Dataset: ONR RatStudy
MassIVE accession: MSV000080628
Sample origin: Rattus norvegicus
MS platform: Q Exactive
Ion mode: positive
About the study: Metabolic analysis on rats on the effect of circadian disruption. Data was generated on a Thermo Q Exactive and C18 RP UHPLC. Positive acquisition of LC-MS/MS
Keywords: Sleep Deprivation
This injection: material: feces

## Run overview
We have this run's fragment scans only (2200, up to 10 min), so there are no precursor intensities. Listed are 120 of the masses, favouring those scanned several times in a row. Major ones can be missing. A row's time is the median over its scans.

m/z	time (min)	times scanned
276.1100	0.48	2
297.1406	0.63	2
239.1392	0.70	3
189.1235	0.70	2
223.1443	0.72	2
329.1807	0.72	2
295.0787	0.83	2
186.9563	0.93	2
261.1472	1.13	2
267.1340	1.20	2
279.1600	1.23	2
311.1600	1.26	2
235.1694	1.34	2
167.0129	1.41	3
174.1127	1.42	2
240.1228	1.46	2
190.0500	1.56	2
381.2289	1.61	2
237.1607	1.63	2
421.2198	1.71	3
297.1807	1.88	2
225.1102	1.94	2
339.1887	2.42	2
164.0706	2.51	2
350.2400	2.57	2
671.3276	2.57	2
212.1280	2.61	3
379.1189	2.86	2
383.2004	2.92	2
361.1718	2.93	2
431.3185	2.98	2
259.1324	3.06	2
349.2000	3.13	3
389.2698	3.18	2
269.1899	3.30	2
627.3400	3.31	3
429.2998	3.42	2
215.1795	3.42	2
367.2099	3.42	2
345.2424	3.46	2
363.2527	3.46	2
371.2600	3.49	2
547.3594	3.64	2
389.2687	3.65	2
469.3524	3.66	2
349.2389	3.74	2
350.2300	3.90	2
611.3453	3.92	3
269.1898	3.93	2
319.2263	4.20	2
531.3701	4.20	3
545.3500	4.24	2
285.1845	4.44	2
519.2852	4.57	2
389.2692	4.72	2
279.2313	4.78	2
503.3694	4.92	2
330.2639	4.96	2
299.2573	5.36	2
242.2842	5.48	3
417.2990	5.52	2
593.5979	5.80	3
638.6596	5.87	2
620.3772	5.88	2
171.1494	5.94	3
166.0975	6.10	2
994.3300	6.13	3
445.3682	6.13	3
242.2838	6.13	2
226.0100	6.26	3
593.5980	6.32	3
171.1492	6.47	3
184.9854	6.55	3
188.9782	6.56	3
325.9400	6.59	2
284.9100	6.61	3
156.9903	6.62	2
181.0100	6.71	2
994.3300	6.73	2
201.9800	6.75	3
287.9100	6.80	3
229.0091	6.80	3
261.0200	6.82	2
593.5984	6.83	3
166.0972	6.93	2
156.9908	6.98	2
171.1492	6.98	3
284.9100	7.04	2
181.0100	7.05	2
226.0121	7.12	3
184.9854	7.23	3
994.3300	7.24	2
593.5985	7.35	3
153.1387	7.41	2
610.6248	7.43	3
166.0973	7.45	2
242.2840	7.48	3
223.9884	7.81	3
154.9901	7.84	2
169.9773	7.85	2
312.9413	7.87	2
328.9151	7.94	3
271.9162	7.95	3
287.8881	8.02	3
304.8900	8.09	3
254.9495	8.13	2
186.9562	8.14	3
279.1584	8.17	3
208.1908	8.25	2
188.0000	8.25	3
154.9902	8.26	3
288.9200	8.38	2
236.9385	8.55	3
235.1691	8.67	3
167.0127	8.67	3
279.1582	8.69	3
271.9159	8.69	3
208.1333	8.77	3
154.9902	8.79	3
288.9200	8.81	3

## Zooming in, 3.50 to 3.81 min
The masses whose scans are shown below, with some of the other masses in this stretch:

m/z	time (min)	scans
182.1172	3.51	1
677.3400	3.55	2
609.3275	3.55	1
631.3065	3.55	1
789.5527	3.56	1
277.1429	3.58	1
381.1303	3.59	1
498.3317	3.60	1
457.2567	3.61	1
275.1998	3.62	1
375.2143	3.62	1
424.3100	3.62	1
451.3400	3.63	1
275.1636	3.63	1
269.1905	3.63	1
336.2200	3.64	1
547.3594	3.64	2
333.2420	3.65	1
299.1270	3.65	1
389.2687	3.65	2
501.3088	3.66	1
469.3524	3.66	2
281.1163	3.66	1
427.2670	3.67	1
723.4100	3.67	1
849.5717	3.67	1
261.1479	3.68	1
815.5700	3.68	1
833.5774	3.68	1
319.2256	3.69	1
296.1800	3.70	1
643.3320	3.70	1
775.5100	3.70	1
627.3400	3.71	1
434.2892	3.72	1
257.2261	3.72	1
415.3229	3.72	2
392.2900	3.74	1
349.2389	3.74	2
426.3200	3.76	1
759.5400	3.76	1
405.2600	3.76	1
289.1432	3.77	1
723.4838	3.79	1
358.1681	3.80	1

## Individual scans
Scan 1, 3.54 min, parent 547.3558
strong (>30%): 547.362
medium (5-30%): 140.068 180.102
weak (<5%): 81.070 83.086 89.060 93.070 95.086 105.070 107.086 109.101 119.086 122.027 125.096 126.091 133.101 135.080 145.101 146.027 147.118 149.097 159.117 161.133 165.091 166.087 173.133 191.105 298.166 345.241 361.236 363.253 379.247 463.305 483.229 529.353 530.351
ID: Ion formula probably C30H52NaO7+. A better scan would help confirm this. Estimated probability 0.51.
Peak formulas, by exact mass: m/z 547.362 precursor | m/z 529.353 C30H50NaO6+ loss of H2O | m/z 173.133 C13H17+ | m/z 165.091 C10H13O2+ | m/z 161.133 C12H17+ | m/z 159.117 C12H15+ | m/z 149.097 C10H13O+ | m/z 147.118 C11H15+ | m/z 145.101 C11H13+ | m/z 135.080 C9H11O+ | m/z 133.101 C10H13+ | m/z 125.096 C8H13O+ | m/z 119.086 C9H11+ | m/z 109.101 C8H13+ | m/z 107.086 C8H11+ | m/z 105.070 C8H9+ | m/z 95.086 C7H11+ | m/z 93.070 C7H9+ | m/z 83.086 C6H11+ | m/z 81.070 C6H9+

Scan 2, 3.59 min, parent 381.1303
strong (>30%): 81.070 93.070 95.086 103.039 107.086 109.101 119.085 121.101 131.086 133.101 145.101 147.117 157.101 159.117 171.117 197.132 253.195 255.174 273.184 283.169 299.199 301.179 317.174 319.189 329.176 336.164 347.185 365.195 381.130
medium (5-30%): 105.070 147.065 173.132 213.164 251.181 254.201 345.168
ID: Ion formula probably C20H22NaO6+. The call may need more than this one scan. Estimated probability 0.65.
Peak formulas, by exact mass: m/z 381.130 precursor | m/z 213.164 C16H21+ | m/z 197.132 C15H17+ | m/z 173.132 C13H17+ | m/z 171.117 C13H15+ | m/z 159.117 C12H15+ | m/z 157.101 C12H13+ | m/z 147.117 C11H15+ | m/z 147.065 C6H11O4+ | m/z 145.101 C11H13+ | m/z 133.101 C10H13+ | m/z 131.086 C10H11+ | m/z 121.101 C9H13+ | m/z 119.085 C9H11+ | m/z 109.101 C8H13+ | m/z 107.086 C8H11+ | m/z 105.070 C8H9+ | m/z 103.039 C4H7O3+ | m/z 95.086 C7H11+ | m/z 93.070 C7H9+ | m/z 81.070 C6H9+

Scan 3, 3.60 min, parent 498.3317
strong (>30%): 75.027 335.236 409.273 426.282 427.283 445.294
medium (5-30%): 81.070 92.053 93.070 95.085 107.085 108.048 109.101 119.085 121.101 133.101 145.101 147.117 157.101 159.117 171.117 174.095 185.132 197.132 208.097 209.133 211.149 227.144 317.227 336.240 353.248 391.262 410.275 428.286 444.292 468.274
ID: By mass alone: 159.117 C12H15+, 157.101 C12H13+, 147.117 C11H15+, 145.101 C11H13+, 133.101 C10H13+, 121.101 C9H13+, 119.085 C9H11+, 109.101 C8H13+, 107.085 C8H11+, 95.085 C7H11+, 93.070 C7H9+, 81.070 C6H9+. No formula scored well. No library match.

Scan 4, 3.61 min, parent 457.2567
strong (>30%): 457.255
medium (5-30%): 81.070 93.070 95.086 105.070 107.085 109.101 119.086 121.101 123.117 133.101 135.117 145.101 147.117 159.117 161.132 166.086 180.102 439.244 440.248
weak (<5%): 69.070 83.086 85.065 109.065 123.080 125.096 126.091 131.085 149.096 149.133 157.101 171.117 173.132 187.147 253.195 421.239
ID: Likely formula C25H38O6 ([M+Na]+, ion C25H38NaO6+). A better scan would help confirm this. Estimated probability 0.91.
Peak formulas, by exact mass: m/z 457.255 precursor | m/z 439.244 C25H36NaO5+ loss of H2O | m/z 187.147 C14H19+ | m/z 173.132 C13H17+ | m/z 171.117 C13H15+ | m/z 161.132 C12H17+ | m/z 159.117 C12H15+ | m/z 157.101 C12H13+ | m/z 149.133 C11H17+ | m/z 149.096 C10H13O+ | m/z 147.117 C11H15+ | m/z 145.101 C11H13+ | m/z 135.117 C10H15+ | m/z 133.101 C10H13+ | m/z 131.085 C10H11+ | m/z 125.096 C8H13O+ | m/z 123.117 C9H15+ | m/z 123.080 C8H11O+ | m/z 121.101 C9H13+ | m/z 119.086 C9H11+ | m/z 109.101 C8H13+ | m/z 109.065 C7H9O+ | m/z 107.085 C8H11+ | m/z 105.070 C8H9+ | m/z 95.086 C7H11+ | m/z 93.070 C7H9+ | m/z 85.065 C5H9O+ | m/z 83.086 C6H11+ | m/z 81.070 C6H9+ | m/z 69.070 C5H9+

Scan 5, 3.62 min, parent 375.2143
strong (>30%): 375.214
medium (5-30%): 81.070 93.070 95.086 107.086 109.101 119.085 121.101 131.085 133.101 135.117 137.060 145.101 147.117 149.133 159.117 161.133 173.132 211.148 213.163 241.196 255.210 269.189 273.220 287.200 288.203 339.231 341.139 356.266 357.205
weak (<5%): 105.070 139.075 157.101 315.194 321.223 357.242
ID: Likely formula C20H32O5 ([M+Na]+, ion C20H32NaO5+). Estimated probability 0.98.
Peak formulas, by exact mass: m/z 375.214 precursor | m/z 357.205 C20H30NaO4+ loss of H2O | m/z 315.194 C18H28NaO3+ loss of C2H4O2 | m/z 241.196 C18H25+ | m/z 213.163 C16H21+ | m/z 173.132 C13H17+ | m/z 161.133 C12H17+ | m/z 159.117 C12H15+ | m/z 157.101 C12H13+ | m/z 149.133 C11H17+ | m/z 147.117 C11H15+ | m/z 145.101 C11H13+ | m/z 139.075 C8H11O2+ | m/z 137.060 C8H9O2+ | m/z 135.117 C10H15+ | m/z 133.101 C10H13+ | m/z 131.085 C10H11+ | m/z 121.101 C9H13+ | m/z 119.085 C9H11+ | m/z 109.101 C8H13+ | m/z 107.086 C8H11+ | m/z 105.070 C8H9+ | m/z 95.086 C7H11+ | m/z 93.070 C7H9+ | m/z 81.070 C6H9+

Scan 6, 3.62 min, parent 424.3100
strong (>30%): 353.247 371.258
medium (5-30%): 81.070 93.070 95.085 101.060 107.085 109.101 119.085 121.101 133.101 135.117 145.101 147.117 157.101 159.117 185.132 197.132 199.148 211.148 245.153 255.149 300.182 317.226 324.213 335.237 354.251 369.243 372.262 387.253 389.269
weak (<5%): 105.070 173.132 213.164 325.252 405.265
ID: By mass alone: 159.117 C12H15+, 157.101 C12H13+, 147.117 C11H15+, 145.101 C11H13+, 135.117 C10H15+, 133.101 C10H13+, 121.101 C9H13+, 119.085 C9H11+, 109.101 C8H13+, 107.085 C8H11+, 95.085 C7H11+, 93.070 C7H9+, 81.070 C6H9+. No formula scored well. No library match.

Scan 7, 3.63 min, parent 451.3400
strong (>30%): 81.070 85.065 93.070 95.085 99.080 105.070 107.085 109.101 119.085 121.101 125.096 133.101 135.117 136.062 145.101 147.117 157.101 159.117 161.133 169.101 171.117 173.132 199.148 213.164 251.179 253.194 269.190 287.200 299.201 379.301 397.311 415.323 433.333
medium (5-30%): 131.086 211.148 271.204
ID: Ion formula probably C27H47O5+. A better scan would help confirm this. Estimated probability 0.88.
Peak formulas, by exact mass: m/z 433.333 C27H45O4+ loss of H2O | m/z 415.323 C27H43O3+ loss of 2 H2O | m/z 397.311 C27H41O2+ loss of 3 H2O | m/z 379.301 C27H39O+ | m/z 213.164 C16H21+ | m/z 211.148 C16H19+ | m/z 199.148 C15H19+ | m/z 173.132 C13H17+ | m/z 171.117 C13H15+ | m/z 169.101 C13H13+ | m/z 161.133 C12H17+ | m/z 159.117 C12H15+ | m/z 157.101 C12H13+ | m/z 147.117 C11H15+ | m/z 145.101 C11H13+ | m/z 135.117 C10H15+ | m/z 133.101 C10H13+ | m/z 131.086 C10H11+ | m/z 125.096 C8H13O+ | m/z 121.101 C9H13+ | m/z 119.085 C9H11+ | m/z 109.101 C8H13+ | m/z 107.085 C8H11+ | m/z 105.070 C8H9+ | m/z 99.080 C6H11O+ | m/z 95.085 C7H11+ | m/z 93.070 C7H9+ | m/z 85.065 C5H9O+ | m/z 81.070 C6H9+

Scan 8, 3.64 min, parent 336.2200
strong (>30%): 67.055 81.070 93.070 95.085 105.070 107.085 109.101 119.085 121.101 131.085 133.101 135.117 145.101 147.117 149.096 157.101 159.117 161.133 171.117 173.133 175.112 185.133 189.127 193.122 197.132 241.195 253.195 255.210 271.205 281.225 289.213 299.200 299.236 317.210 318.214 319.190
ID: By mass alone: 173.133 C13H17+, 171.117 C13H15+, 161.133 C12H17+, 159.117 C12H15+, 157.101 C12H13+, 147.117 C11H15+, 145.101 C11H13+, 135.117 C10H15+, 133.101 C10H13+, 131.085 C10H11+, 121.101 C9H13+, 119.085 C9H11+, 109.101 C8H13+, 107.085 C8H11+, 105.070 C8H9+, 95.085 C7H11+, 93.070 C7H9+, 81.070 C6H9+, 67.055 C5H7+. No formula scored well. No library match.

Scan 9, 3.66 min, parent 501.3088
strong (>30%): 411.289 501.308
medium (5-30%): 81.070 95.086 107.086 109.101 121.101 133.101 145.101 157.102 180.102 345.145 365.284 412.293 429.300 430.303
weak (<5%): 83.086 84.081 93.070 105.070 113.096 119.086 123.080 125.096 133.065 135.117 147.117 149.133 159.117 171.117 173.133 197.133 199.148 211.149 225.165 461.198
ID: By mass alone: 173.133 C13H17+, 171.117 C13H15+, 159.117 C12H15+, 157.102 C12H13+, 149.133 C11H17+, 147.117 C11H15+, 145.101 C11H13+, 135.117 C10H15+, 133.101 C10H13+, 121.101 C9H13+, 119.086 C9H11+, 109.101 C8H13+, 107.086 C8H11+, 105.070 C8H9+, 95.086 C7H11+, 93.070 C7H9+, 84.081 C5H10N+, 83.086 C6H11+, 81.070 C6H9+. No formula scored well. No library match.

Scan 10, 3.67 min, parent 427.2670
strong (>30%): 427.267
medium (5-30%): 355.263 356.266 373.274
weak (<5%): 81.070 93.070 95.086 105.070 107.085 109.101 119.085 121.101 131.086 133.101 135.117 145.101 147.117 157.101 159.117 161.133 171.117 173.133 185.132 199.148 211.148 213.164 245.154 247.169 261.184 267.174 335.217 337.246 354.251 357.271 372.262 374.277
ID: Composition C21H40NaO7+; not identified further. Another ion of the same compound would help confirm this.

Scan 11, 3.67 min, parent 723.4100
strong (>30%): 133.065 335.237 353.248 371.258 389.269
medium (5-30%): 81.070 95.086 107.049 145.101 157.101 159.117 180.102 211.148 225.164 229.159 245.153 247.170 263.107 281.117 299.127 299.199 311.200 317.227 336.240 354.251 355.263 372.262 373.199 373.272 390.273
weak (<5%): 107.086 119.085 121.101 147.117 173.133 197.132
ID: By mass alone: 159.117 C12H15+, 157.101 C12H13+, 145.101 C11H13+, 95.086 C7H11+, 81.070 C6H9+. No formula scored well. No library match.

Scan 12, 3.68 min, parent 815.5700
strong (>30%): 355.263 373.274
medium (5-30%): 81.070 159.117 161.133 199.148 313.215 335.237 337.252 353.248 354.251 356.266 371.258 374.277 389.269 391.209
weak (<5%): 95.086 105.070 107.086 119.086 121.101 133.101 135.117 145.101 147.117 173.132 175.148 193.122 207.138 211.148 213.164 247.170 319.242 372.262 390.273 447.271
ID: By mass alone: 161.133 C12H17+, 159.117 C12H15+, 81.070 C6H9+. No formula scored well. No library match.

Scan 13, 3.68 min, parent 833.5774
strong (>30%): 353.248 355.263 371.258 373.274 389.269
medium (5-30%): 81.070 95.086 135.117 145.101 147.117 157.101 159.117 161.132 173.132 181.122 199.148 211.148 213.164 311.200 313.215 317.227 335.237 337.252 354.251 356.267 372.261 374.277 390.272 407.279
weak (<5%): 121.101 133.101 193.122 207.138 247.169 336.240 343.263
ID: By mass alone: 161.132 C12H17+, 159.117 C12H15+, 157.101 C12H13+, 147.117 C11H15+, 145.101 C11H13+, 135.117 C10H15+, 95.086 C7H11+, 81.070 C6H9+. No formula scored well. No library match.

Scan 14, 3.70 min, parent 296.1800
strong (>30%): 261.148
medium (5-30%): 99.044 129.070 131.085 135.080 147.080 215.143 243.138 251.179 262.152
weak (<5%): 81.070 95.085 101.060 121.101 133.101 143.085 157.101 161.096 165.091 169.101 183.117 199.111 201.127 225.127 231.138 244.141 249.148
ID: By mass alone: 131.085 C10H11+. No formula scored well. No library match.

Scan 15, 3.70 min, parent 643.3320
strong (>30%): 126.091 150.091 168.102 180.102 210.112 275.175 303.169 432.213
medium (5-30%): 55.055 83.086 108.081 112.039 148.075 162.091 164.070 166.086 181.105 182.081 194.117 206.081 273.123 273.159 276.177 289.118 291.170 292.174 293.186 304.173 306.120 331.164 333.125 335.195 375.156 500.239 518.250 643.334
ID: Ion formula probably C33H47N4O9+. A better scan would help confirm this. Estimated probability 0.73.
Peak formulas, by exact mass: m/z 643.334 precursor | m/z 432.213 C22H30N3O6+ | m/z 375.156 C19H23N2O6+ | m/z 331.164 C18H23N2O4+ | m/z 306.120 C12H20NO8+ | m/z 303.169 C17H23N2O3+ | m/z 293.186 C16H25N2O3+ | m/z 292.174 C13H26NO6+ | m/z 291.170 C16H23N2O3+ | m/z 289.118 C15H17N2O4+ | m/z 275.175 C16H23N2O2+ | m/z 273.159 C16H21N2O2+ | m/z 273.123 C15H17N2O3+ | m/z 210.112 C11H16NO3+ | m/z 206.081 C11H12NO3+ | m/z 194.117 C11H16NO2+ | m/z 182.081 C9H12NO3+ | m/z 180.102 C10H14NO2+ | m/z 168.102 C9H14NO2+ | m/z 166.086 C9H12NO2+ | m/z 164.070 C9H10NO2+ | m/z 162.091 C10H12NO+ | m/z 150.091 C9H12NO+ | m/z 148.075 C9H10NO+ | m/z 126.091 C7H12NO+ | m/z 112.039 C5H6NO2+ | m/z 108.081 C7H10N+ | m/z 83.086 C6H11+ | m/z 55.055 C4H7+

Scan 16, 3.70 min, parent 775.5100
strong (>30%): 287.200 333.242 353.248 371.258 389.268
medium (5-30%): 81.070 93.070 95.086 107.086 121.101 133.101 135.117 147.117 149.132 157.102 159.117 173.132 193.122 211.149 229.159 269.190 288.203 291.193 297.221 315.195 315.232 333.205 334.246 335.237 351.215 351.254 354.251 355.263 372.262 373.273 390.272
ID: By mass alone: 173.132 C13H17+, 159.117 C12H15+, 157.102 C12H13+, 149.132 C11H17+, 147.117 C11H15+, 135.117 C10H15+, 121.101 C9H13+, 107.086 C8H11+, 95.086 C7H11+, 93.070 C7H9+, 81.070 C6H9+. No formula scored well. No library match.

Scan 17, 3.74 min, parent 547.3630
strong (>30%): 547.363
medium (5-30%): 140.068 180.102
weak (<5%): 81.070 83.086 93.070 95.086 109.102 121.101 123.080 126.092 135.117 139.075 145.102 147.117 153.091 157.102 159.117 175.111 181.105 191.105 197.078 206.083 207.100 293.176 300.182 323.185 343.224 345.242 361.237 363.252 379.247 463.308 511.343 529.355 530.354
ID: Ion formula probably C30H52NaO7+. A better scan would help confirm this.

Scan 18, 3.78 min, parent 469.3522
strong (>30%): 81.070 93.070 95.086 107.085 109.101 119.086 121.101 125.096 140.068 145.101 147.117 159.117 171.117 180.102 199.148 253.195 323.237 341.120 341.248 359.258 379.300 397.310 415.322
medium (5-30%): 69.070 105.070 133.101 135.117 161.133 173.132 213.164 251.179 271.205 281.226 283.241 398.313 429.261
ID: Likely formula C27H48O6 ([M+H]+, ion C27H49O6+). Estimated probability 0.87. Class: Steroids and steroid derivatives.
Peak formulas, by exact mass: m/z 415.322 C27H43O3+ loss of 3 H2O | m/z 397.310 C27H41O2+ | m/z 379.300 C27H39O+ | m/z 253.195 C19H25+ | m/z 251.179 C19H23+ | m/z 213.164 C16H21+ | m/z 199.148 C15H19+ | m/z 173.132 C13H17+ | m/z 171.117 C13H15+ | m/z 161.133 C12H17+ | m/z 159.117 C12H15+ | m/z 147.117 C11H15+ | m/z 145.101 C11H13+ | m/z 135.117 C10H15+ | m/z 133.101 C10H13+ | m/z 125.096 C8H13O+ | m/z 121.101 C9H13+ | m/z 119.086 C9H11+ | m/z 109.101 C8H13+ | m/z 107.085 C8H11+ | m/z 105.070 C8H9+ | m/z 95.086 C7H11+ | m/z 93.070 C7H9+ | m/z 81.070 C6H9+ | m/z 69.070 C5H9+

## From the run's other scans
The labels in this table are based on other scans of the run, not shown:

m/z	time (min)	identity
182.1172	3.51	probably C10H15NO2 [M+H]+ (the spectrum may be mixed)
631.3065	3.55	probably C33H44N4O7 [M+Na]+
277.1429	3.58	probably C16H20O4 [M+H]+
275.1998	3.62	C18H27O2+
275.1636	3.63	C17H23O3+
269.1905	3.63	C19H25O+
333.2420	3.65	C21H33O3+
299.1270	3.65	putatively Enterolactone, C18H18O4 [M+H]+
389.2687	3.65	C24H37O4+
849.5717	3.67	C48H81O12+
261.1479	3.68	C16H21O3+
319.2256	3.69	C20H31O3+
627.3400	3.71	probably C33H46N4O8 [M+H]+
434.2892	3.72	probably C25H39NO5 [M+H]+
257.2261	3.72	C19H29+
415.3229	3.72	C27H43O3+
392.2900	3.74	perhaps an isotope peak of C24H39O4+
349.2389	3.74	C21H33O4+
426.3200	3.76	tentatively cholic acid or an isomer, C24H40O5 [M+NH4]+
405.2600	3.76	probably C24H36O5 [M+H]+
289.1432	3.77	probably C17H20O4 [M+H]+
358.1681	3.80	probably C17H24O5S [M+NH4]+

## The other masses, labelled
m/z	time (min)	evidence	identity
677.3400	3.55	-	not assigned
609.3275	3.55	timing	probably [M+H]+ of the molecule that gives 631.3065 (C33H44N4O7)
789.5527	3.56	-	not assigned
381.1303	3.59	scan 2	tentatively C20H22NaO6+
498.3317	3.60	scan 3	not assigned
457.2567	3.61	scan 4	probably C25H38O6 [M+Na]+
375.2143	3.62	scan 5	probably C20H32O5 [M+Na]+
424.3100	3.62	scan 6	not assigned
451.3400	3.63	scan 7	tentatively C27H47O5+
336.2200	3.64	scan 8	not assigned
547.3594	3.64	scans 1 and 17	tentatively C30H52NaO7+
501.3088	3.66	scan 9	not assigned
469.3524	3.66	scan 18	probably C27H48O6 [M+H]+
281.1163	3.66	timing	probably [M+H-H2O]+ of the molecule that gives 299.1270 (putatively Enterolactone)
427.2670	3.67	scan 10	probably C21H40NaO7+
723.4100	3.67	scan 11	not assigned
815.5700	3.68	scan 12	not assigned
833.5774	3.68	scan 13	not assigned
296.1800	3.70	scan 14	not assigned
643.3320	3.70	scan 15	tentatively C33H47N4O9+
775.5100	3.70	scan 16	not assigned
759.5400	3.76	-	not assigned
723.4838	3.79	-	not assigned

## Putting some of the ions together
- At 3.55 min, 2 masses probably come from one molecule, C33H44N4O7: 631.3065 [M+Na]+ and 609.3275 [M+H]+.
- At 3.65 min, 2 masses probably come from one molecule, putatively Enterolactone (C18H18O4): 299.1270 [M+H]+ and 281.1163 [M+H-H2O]+.